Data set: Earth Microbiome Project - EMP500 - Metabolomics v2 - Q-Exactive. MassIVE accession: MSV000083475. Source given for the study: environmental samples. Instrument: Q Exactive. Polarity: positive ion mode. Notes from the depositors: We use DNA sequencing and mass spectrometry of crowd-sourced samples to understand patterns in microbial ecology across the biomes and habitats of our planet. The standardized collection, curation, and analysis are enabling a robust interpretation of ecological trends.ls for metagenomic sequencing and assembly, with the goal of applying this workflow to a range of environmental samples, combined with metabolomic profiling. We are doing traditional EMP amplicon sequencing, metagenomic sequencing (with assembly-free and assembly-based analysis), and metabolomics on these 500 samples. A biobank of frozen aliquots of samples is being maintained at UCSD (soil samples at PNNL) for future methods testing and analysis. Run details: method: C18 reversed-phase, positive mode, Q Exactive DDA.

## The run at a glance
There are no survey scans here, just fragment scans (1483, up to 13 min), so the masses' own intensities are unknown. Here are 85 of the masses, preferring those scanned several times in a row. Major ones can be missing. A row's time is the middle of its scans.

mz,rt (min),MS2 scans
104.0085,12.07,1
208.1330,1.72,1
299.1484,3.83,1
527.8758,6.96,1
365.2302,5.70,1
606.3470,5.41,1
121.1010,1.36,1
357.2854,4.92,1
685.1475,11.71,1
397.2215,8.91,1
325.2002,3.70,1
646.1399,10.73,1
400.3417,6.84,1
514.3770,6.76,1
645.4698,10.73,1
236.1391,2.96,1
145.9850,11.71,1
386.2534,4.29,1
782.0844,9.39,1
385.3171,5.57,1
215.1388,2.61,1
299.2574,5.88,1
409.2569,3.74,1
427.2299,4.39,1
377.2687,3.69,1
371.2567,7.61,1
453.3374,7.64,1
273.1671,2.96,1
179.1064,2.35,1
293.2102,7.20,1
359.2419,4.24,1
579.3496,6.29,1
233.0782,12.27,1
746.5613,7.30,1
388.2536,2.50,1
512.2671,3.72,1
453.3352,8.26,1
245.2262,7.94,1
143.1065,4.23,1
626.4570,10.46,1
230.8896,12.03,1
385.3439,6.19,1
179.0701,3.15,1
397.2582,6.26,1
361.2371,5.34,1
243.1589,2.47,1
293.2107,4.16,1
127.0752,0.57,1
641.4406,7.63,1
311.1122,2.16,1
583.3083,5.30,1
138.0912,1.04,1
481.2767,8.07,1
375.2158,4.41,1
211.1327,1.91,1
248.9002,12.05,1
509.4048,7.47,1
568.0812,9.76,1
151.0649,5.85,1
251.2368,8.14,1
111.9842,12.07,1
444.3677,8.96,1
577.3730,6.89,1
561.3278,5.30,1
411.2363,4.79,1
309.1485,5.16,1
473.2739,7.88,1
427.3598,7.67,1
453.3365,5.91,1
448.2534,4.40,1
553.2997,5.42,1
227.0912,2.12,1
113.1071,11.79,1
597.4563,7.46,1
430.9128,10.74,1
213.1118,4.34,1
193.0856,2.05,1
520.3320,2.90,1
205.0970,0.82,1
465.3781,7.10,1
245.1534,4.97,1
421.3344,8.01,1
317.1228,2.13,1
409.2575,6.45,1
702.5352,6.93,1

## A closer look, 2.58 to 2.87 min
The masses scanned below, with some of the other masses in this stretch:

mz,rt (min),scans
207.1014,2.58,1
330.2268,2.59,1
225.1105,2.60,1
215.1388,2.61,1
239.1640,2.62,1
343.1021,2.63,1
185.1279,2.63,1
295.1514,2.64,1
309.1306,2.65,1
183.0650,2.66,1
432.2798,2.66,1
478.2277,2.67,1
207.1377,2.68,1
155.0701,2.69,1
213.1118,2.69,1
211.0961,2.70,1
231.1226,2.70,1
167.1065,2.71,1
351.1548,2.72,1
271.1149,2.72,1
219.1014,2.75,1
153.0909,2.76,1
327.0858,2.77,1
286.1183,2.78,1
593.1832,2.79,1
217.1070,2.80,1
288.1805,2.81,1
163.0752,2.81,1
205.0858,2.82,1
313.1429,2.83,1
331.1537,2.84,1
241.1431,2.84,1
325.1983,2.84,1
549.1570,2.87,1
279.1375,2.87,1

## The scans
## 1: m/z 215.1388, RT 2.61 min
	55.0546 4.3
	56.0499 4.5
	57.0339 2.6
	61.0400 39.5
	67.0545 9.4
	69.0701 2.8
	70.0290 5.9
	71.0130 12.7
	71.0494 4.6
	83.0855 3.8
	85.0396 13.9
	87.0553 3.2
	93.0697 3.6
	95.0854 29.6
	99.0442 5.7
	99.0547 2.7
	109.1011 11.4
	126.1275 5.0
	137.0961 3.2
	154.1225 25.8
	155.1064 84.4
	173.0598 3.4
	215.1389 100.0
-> [M+H]+ of C10H18N2O3; best candidate, uncertain: Dethiobiotin, CC1NC(=O)NC1CCCCCC(=O)O. (p = 0.59).
Possible structures for C10H18N2O3 [M+H]+ (probability):
  Dethiobiotin, CC1NC(=O)NC1CCCCCC(=O)O (59%)
  other (41%)

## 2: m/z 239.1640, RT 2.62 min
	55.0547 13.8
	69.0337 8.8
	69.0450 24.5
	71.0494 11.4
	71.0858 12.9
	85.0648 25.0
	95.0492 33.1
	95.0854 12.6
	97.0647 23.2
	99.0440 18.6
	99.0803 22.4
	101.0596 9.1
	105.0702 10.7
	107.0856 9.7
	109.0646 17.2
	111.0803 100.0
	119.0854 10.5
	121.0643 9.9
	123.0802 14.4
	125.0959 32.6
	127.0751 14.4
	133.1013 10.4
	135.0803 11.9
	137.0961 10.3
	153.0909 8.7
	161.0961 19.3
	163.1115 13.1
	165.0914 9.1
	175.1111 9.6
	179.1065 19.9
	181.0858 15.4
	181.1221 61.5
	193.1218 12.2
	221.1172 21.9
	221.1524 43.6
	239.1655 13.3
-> Composition C14H23O3+; not identified further. (p = 0.99)

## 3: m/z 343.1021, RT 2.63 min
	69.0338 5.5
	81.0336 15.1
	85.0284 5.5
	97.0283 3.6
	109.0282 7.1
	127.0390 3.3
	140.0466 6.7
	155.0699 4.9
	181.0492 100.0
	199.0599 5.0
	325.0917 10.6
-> Composition C15H19O9+; not identified further. (p = 1.00) Likely class: Tannins.

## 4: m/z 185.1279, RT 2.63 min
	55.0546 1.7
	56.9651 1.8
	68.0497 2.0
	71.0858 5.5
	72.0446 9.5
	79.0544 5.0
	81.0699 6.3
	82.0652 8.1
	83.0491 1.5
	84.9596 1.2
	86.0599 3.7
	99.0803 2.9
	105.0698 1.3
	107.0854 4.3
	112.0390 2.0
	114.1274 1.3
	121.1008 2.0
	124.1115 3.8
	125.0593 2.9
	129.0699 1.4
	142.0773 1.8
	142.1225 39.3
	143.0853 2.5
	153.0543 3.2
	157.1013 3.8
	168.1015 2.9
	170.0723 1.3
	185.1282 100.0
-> Peaks explained: 142.1225 C8H16NO+, 82.0652 C5H8N+, 81.0699 C6H9+, 79.0544 C6H7+, 72.0446 C3H6NO+, 71.0858 C5H11+. Ion C9H17N2O2+, likely [M+H]+ of C9H16N2O2; structure open. (p = 0.75)

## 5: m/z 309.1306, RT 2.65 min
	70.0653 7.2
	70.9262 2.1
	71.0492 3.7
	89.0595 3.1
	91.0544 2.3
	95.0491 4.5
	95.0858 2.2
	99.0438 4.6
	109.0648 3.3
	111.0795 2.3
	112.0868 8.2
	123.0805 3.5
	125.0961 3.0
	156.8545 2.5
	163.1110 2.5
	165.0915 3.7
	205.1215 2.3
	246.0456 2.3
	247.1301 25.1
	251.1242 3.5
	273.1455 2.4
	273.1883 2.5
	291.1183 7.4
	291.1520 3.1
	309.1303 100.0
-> Level 4: C12H16N6O4 | [M+H]+.

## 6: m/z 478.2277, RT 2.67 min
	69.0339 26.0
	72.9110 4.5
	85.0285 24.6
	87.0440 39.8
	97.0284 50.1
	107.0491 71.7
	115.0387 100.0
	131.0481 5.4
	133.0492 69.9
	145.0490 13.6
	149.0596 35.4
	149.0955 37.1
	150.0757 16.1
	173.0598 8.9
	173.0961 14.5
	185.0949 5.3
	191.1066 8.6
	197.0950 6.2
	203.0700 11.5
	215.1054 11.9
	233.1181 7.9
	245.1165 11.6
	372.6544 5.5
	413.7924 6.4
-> Diagnostic: 107.0491 hydroxybenzyl. C21H32O11, [M+NH4]+, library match (level 2). SMILES C1(O)C(O)C(COC2OCC(O)(CO)C2O)OC(OC(C)CCc2ccc(O)cc2)C1O Regioisomers cannot be ruled out by MS2. Class: Fatty Acyls.

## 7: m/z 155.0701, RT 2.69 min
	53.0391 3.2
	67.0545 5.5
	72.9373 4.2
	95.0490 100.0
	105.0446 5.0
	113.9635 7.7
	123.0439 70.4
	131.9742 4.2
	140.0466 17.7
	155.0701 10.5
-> Composition C8H11O3+; not identified further. Possibly formed in the source. (p = 1.00)

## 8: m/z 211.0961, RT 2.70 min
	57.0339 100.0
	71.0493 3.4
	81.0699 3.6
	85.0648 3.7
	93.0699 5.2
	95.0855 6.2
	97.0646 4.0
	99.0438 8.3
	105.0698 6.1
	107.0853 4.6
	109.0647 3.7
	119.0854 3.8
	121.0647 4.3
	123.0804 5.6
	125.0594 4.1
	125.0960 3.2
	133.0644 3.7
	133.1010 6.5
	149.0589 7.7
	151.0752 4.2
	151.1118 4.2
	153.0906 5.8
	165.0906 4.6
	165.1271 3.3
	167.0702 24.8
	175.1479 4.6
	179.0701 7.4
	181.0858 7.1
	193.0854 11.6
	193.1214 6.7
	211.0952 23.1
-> Peaks explained: 193.0854 C11H13O3+, 167.0702 C9H11O3+, 57.0339 C3H5O+. Composition C11H15O4+; not identified further. (p = 1.00)

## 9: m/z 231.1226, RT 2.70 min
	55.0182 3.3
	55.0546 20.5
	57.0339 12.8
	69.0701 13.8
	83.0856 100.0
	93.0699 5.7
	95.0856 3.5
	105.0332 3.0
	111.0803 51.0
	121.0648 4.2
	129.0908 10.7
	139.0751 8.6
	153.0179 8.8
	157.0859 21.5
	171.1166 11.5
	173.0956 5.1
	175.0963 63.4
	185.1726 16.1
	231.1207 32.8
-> Assigned ions: 175.0963 C8H15O4+, 111.0803 C7H11O+, 83.0856 C6H11+. Composition C11H19O5+; not identified further. (p = 0.99).
Possible structures for C11H18O5 [M+H]+ (probability):
  8-(oxiran-2-ylmethoxy)-8-oxooctanoic acid, O=C(O)CCCCCCC(=O)OCC1CO1 (24%)
  O=C1CCCCCCC(=O)OC(CO)CO1 (in silico) (3%)
  other (73%)

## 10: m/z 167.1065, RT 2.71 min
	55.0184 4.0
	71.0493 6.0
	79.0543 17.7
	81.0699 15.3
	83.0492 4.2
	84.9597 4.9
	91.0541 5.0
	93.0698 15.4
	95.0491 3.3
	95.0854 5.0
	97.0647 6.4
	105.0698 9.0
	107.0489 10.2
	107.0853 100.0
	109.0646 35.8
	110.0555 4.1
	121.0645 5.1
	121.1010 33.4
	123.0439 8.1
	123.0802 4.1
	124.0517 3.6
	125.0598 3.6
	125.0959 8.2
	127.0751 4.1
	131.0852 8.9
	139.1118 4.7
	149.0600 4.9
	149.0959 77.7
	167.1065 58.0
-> Composition C10H15O2+; not identified further. (p = 1.00)

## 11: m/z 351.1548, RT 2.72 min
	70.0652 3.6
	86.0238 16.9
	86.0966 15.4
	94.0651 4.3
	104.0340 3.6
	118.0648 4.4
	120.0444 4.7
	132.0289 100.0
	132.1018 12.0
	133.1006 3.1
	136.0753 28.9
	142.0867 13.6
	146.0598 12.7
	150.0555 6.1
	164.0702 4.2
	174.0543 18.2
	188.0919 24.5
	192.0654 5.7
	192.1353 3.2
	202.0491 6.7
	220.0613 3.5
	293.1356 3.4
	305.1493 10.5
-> Assigned ions: 136.0753 C8H10NO+, 132.0289 C4H6NO4+. Ion C17H23N2O6+, likely [M+H]+ of C17H22N2O6; structure open. (p = 0.99).
Possible structures for C17H22N2O6 [M+H]+ (probability):
  CC(C)CC(NC(CC(=O)c1ccccc1NC=O)C(=O)O)C(=O)O (in silico) (20%)
  other (80%)

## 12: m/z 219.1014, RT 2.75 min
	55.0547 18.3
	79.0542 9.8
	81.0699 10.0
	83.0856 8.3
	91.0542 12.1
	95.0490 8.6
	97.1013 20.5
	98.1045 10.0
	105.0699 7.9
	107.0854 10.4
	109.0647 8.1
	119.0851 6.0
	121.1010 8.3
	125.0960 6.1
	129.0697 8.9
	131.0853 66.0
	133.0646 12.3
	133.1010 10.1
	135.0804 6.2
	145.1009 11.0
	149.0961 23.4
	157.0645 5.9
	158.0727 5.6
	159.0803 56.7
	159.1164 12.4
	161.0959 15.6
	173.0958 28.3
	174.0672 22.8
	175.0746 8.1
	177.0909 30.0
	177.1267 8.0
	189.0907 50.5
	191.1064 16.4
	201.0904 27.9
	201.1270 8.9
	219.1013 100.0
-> Composition C13H15O3+; not identified further. This scan alone may not settle the call. (p = 0.98)

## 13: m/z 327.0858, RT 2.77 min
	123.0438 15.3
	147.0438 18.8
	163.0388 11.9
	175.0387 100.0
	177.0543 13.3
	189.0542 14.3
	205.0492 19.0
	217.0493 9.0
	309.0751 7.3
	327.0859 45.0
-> Composition C18H15O6+; not identified further. (p = 1.00)

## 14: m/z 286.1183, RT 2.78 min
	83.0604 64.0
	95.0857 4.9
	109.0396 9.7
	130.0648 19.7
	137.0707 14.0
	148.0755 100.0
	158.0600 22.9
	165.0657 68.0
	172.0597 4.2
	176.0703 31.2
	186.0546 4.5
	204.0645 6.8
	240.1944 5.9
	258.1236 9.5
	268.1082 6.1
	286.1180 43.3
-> Ion C15H16N3O3+, likely [M+H]+ of C15H15N3O3; structure open. (p = 0.88)

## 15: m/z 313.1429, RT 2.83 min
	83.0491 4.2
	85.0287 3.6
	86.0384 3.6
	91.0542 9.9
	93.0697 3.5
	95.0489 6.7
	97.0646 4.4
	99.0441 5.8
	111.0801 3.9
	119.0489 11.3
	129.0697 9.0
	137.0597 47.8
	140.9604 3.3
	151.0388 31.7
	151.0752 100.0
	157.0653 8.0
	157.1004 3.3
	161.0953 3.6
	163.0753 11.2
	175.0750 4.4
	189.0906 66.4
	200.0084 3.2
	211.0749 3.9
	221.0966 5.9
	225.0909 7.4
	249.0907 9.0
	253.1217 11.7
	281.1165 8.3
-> Assigned product ions: 189.0906 C12H13O2+, 151.0752 C9H11O2+. Composition C19H21O4+; not identified further. (p = 1.00)

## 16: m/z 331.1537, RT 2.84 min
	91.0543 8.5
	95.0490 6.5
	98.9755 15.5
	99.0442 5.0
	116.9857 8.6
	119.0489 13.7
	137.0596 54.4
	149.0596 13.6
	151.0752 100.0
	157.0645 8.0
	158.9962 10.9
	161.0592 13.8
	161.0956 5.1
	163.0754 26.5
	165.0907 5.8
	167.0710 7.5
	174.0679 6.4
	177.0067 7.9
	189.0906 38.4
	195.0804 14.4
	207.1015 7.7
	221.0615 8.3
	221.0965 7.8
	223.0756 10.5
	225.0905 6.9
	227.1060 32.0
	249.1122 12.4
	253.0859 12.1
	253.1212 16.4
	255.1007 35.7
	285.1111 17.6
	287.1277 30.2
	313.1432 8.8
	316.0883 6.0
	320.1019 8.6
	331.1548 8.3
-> Composition C19H23O5+; not identified further. (p = 1.00)

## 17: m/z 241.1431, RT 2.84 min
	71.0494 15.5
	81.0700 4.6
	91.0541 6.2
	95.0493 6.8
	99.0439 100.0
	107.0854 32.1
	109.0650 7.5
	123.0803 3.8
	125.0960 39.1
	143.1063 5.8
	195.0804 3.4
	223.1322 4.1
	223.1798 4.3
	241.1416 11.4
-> Assigned ions: 125.0960 C8H13O+, 107.0854 C8H11+, 99.0439 C5H7O2+. Ion C13H21O4+, likely [M+H]+ of C13H20O4; structure open. (p = 0.82).
Possible structures for C13H20O4 [M+H]+ (probability):
  6,6-dimethylundecane-2,5,7,10-tetrone, CC(=O)CCC(=O)C(C)(C)C(=O)CCC(C)=O (in silico) (13%)
  tridecane-2,5,9,12-tetrone, CC(=O)CCC(=O)CCCC(=O)CCC(C)=O (8%)
  CC12CCC3(OO1)C(C)(C)CCC(=O)C3(C)O2 (3%)
  other (76%)

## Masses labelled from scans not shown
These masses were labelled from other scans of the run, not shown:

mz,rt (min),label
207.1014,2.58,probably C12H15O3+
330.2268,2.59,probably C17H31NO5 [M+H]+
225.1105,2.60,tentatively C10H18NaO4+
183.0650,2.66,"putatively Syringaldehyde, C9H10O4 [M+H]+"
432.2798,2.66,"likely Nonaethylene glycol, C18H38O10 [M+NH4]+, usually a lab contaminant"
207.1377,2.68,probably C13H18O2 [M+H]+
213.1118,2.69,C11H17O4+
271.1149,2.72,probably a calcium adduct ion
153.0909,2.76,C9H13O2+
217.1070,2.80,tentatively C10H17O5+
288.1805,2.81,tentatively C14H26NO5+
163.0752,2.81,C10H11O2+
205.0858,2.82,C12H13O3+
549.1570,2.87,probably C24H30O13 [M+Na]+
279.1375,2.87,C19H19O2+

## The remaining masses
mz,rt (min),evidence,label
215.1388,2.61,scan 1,"tentatively Dethiobiotin, C10H18N2O3 [M+H]+"
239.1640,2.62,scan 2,C14H23O3+
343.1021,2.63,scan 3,C15H19O9+
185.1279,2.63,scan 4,probably C9H16N2O2 [M+H]+
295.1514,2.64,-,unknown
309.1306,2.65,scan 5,probably C12H16N6O4 [M+H]+
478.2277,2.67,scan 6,"putatively CC(CCc1ccc(O)cc1)OC1OC(COC2OCC(O)(CO)C2O)C(O)C(O)C1O or an isomer, C21H32O11 [M+NH4]+"
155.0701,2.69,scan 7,C8H11O3+
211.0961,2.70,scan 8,C11H15O4+
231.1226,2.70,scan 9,C11H19O5+
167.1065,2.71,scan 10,C10H15O2+
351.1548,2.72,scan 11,probably C17H22N2O6 [M+H]+
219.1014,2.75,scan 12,probably C13H15O3+
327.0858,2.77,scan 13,C18H15O6+
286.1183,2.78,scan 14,probably C15H15N3O3 [M+H]+
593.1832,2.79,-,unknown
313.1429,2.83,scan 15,C19H21O4+
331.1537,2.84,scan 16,C19H23O5+
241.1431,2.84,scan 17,probably C13H20O4 [M+H]+
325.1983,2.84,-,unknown